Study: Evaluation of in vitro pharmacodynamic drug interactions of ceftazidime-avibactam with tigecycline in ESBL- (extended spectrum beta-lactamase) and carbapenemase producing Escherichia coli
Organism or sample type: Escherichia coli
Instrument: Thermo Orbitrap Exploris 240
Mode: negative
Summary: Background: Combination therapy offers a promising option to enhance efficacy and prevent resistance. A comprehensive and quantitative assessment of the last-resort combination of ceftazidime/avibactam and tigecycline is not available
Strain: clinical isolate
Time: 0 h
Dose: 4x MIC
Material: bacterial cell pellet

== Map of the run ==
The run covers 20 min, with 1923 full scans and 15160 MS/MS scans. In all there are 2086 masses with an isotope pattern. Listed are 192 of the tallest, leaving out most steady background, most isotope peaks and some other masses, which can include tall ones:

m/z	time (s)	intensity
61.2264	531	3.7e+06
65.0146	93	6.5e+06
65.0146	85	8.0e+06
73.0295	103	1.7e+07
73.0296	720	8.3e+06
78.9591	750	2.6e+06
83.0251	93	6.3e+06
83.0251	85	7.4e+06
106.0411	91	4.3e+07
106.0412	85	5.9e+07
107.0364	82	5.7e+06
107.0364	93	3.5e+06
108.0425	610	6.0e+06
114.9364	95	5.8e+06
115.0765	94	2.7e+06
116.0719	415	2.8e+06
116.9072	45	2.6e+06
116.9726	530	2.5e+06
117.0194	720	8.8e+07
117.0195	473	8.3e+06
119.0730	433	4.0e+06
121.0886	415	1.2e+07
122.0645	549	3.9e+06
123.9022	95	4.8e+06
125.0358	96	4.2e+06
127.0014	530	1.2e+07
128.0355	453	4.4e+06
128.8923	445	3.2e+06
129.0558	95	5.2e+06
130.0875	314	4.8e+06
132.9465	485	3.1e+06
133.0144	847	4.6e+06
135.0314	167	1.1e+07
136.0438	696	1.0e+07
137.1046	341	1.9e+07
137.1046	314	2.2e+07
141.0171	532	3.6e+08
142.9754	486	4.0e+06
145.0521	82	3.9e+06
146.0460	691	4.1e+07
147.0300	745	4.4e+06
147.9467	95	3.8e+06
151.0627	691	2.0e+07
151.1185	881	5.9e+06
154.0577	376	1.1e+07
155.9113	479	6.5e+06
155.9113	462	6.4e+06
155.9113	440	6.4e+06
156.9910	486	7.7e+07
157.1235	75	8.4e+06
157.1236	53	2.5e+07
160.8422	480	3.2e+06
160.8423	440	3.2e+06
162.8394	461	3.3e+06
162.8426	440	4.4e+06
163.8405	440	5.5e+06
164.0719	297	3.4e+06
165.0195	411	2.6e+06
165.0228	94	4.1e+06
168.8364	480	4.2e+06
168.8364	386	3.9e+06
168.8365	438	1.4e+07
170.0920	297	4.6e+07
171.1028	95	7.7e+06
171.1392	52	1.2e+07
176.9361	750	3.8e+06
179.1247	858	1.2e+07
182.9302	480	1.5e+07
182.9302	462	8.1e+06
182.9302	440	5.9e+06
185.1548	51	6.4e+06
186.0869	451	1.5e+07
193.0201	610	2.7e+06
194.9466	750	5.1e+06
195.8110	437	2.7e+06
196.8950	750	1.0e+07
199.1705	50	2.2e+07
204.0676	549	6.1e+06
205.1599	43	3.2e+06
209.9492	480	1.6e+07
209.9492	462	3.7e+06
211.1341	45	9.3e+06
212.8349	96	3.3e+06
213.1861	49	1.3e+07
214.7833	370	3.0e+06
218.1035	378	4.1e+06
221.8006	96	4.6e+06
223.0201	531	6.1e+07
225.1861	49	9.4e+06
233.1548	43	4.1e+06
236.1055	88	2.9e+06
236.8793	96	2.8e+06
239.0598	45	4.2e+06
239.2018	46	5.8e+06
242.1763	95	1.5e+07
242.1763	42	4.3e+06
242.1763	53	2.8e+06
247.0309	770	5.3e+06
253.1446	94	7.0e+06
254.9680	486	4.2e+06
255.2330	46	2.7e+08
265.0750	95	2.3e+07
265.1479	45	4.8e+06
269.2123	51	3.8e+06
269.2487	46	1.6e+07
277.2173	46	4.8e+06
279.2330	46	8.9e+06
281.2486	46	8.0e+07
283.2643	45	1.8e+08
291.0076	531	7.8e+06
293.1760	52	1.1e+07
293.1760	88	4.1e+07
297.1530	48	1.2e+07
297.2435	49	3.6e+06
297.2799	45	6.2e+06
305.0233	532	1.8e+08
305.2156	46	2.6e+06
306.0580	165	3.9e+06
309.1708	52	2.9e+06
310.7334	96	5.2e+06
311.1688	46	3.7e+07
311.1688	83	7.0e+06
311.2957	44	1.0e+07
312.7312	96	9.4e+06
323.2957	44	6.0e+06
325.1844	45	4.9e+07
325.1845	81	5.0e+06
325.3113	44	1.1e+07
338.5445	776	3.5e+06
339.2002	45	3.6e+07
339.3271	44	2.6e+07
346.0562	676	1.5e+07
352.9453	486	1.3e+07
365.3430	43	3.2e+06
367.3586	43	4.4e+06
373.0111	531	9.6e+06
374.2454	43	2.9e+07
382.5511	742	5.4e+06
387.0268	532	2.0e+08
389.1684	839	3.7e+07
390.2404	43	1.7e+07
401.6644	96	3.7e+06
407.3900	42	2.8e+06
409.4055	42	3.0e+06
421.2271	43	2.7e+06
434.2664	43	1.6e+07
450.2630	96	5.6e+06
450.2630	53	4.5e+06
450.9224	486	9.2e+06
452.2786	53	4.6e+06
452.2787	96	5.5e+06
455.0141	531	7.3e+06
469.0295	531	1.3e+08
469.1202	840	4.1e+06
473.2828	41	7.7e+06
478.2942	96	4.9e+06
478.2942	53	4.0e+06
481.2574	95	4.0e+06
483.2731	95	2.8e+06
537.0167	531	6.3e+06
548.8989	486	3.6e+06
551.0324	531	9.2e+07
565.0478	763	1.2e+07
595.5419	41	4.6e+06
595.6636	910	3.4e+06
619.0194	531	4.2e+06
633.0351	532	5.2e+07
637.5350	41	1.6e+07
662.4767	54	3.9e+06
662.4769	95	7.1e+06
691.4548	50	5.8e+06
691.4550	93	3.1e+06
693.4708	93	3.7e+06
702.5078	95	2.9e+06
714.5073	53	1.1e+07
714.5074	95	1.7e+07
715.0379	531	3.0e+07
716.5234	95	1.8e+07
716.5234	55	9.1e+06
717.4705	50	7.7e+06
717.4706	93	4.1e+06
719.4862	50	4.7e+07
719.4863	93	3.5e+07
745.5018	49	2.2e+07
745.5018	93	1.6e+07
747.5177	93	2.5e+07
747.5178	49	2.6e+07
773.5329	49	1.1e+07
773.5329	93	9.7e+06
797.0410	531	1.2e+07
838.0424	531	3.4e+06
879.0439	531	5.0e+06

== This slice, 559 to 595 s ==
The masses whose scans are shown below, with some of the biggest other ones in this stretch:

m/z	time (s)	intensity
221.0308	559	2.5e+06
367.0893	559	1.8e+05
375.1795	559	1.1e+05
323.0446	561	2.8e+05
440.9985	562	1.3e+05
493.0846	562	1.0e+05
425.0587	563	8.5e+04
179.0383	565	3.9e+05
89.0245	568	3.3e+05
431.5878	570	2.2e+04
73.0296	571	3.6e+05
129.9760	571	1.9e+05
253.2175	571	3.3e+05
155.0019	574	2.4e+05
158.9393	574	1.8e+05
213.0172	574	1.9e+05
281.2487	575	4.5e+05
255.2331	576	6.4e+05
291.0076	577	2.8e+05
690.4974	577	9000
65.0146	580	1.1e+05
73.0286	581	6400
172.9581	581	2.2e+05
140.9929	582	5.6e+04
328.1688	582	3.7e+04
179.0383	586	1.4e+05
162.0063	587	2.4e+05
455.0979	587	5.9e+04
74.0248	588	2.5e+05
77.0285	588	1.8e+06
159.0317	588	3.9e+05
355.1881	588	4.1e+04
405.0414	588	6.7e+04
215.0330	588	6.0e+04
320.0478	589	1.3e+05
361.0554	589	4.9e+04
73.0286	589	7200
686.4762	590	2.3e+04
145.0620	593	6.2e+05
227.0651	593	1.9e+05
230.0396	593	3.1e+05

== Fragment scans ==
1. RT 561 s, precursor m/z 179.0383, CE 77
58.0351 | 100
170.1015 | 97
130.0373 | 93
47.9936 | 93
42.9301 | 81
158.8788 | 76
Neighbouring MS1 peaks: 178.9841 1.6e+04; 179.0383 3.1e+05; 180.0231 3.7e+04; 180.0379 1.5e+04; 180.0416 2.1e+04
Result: Tentative composition C6H11O4S-. A better scan would help confirm this. Some main peaks are unassigned, so the spectrum may be mixed.

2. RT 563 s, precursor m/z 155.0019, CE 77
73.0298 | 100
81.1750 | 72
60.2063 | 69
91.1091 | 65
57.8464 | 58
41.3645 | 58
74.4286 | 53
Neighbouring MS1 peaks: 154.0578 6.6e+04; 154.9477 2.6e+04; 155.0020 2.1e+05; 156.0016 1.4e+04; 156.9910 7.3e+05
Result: Tentative composition C3H7O5S-. A better scan would help confirm this. Some main peaks are unassigned, so the spectrum may be mixed.

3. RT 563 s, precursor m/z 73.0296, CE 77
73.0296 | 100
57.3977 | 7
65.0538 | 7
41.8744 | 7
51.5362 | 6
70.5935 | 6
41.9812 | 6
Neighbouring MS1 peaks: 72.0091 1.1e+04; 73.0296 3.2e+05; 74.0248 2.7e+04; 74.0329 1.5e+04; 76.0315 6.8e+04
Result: Ion formula C3H5O2-; adduct and structure open. A better scan would help confirm this.

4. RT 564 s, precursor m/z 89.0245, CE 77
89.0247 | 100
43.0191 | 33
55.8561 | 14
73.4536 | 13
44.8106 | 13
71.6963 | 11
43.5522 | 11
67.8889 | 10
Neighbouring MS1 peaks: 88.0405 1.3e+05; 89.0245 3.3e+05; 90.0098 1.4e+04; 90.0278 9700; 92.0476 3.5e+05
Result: Ion formula C3H5O3-; adduct and structure open. A better scan would help confirm this.

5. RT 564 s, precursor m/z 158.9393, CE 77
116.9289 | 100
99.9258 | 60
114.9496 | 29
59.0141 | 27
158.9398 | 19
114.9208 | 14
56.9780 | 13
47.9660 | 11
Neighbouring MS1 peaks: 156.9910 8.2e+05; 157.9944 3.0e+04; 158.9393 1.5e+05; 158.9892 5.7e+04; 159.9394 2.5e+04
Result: Likely inorganic or metal-containing ion. Estimated probability 0.80.

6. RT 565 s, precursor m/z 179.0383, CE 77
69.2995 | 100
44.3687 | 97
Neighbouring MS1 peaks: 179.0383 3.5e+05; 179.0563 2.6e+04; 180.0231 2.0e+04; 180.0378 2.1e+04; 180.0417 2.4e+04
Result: Tentative composition C6H11O4S-. A better scan would help confirm this.

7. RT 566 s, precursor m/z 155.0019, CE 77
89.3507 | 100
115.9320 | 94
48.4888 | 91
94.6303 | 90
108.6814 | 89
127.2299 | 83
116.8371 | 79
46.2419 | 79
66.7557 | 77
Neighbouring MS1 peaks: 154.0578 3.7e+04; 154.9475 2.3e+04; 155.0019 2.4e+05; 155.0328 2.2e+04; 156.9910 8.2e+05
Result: Tentative composition C3H7O5S-. A better scan would help confirm this. Some main peaks are unassigned, so the spectrum may be mixed.

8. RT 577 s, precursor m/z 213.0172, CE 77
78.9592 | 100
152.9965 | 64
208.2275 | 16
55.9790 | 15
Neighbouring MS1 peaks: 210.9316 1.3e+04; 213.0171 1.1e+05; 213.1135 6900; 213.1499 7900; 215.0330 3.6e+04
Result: Ion formula C5H10O7P-; adduct and structure open. Estimated probability 0.98.
Peaks:
- 78.9592 = O3P-
- 152.9965 = C3H6O5P- (C2H4O2 lost)

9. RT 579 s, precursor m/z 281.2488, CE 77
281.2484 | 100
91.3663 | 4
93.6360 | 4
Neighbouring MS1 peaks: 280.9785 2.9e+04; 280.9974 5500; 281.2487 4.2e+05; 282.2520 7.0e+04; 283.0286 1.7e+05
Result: Ion formula C18H33O2-; adduct and structure open. A better scan would help confirm this.

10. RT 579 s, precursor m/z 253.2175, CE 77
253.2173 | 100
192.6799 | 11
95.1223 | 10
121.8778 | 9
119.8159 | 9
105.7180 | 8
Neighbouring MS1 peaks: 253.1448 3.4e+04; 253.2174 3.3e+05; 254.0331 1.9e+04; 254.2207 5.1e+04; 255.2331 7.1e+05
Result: Ion formula C16H29O2-; adduct and structure open. A better scan would help confirm this.

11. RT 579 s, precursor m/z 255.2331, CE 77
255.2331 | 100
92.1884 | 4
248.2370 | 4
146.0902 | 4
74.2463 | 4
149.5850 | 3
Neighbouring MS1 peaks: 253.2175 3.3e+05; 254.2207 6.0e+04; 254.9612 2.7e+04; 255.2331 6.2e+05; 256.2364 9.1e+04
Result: Ion formula C16H31O2-; adduct and structure open. A better scan would help confirm this.

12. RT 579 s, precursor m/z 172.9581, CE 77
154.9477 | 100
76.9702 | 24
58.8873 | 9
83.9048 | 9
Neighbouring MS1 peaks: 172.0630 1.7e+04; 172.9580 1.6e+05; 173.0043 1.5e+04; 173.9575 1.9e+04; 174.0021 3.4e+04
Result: Likely inorganic or metal-containing ion. Estimated probability 0.65.

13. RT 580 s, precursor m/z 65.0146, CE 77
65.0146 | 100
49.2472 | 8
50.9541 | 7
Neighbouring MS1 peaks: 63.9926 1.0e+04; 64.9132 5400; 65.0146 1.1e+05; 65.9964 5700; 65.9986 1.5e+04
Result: Ion formula C3HN2-; adduct and structure open. A better scan would help confirm this.

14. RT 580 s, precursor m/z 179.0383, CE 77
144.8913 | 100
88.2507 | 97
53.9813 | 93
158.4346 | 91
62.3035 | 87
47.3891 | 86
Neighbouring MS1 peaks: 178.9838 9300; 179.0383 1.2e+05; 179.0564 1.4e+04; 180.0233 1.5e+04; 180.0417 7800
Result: Tentative composition C6H11O4S-. A better scan would help confirm this. Some main peaks are unassigned, so the spectrum may be mixed.

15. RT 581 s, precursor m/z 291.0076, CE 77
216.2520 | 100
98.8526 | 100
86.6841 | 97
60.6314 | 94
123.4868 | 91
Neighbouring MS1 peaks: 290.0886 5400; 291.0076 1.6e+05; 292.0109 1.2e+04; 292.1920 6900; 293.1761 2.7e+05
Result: Tentative composition C7H14Cl2N2O4P-. A better scan would help confirm this. Some main peaks are unassigned, so the spectrum may be mixed.

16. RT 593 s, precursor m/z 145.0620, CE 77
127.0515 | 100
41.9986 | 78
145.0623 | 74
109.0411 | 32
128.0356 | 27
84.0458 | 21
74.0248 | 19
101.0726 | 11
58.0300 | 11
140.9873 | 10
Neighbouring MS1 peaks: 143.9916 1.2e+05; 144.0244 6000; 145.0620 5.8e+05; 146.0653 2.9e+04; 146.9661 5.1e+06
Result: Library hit: Glutamine; C5H10N2O3; [M-H]-; N=C(O)CCC(N)C(=O)O. Could also be Ala-gly (CC(N)C(O)=NCC(=O)O).
Peaks:
- 41.9986 = CNO-
- 58.0300 = C2H4NO- (C3H5NO2 lost)
- 74.0248 = C2H4NO2- (C3H5NO lost)
- 84.0458 = C4H6NO- (CH3NO2 lost)
- 101.0726 = C4H9N2O- (CO2 lost)
- 109.0411 = C5H5N2O- (2 H2O lost)
- 127.0515 = C5H7N2O2- (H2O lost)
- 128.0356 = C5H6NO3- (NH3 lost)
- 145.0623 = C5H9N2O3- precursor

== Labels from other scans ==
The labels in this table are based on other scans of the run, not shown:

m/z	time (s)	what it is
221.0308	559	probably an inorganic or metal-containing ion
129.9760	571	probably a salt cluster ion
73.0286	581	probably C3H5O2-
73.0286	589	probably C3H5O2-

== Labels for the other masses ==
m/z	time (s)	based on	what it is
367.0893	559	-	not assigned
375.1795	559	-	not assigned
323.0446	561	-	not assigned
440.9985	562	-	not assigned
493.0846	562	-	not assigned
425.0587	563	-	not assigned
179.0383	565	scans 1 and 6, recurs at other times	tentatively C6H11O4S- (the spectrum may be mixed) (perhaps background, or a peak's tail)
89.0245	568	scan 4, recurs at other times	probably C3H5O3- (perhaps background, or a peak's tail)
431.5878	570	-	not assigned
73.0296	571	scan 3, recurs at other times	probably C3H5O2- (perhaps background, or a peak's tail)
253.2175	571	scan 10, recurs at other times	probably C16H29O2- (perhaps background, or a peak's tail)
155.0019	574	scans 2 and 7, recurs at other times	tentatively C3H7O5S- (the spectrum may be mixed) (perhaps background, or a peak's tail)
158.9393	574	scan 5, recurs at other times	probably an inorganic or metal-containing ion (perhaps background, or a peak's tail)
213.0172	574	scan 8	C5H10O7P-
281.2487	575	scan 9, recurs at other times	probably C18H33O2- (perhaps background, or a peak's tail)
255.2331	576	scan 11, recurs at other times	probably C16H31O2- (perhaps background, or a peak's tail)
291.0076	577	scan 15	tentatively C7H14Cl2N2O4P- (the spectrum may be mixed)
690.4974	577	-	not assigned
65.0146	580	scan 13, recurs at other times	probably C3HN2- (perhaps background, or a peak's tail)
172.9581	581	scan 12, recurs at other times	probably an inorganic or metal-containing ion (perhaps background, or a peak's tail)
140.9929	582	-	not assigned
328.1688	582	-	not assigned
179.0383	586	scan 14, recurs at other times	tentatively C6H11O4S- (the spectrum may be mixed) (perhaps background, or a peak's tail)
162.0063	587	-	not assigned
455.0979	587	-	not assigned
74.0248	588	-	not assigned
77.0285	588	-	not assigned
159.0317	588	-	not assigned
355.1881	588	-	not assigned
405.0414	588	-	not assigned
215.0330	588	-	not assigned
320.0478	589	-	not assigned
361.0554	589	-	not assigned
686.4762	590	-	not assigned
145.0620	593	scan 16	putatively Glutamine or an isomer, C5H10N2O3 [M-H]-
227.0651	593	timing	probably [M-H+CH3COONa]- of the molecule that gives 145.0620 (putatively Glutamine or an isomer)
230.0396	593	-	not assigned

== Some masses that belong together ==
- At 593 s, 2 masses probably come from one molecule, putatively Glutamine or an isomer (C5H10N2O3): 145.0620 [M-H]- and 227.0651 [M-H+CH3COONa]-.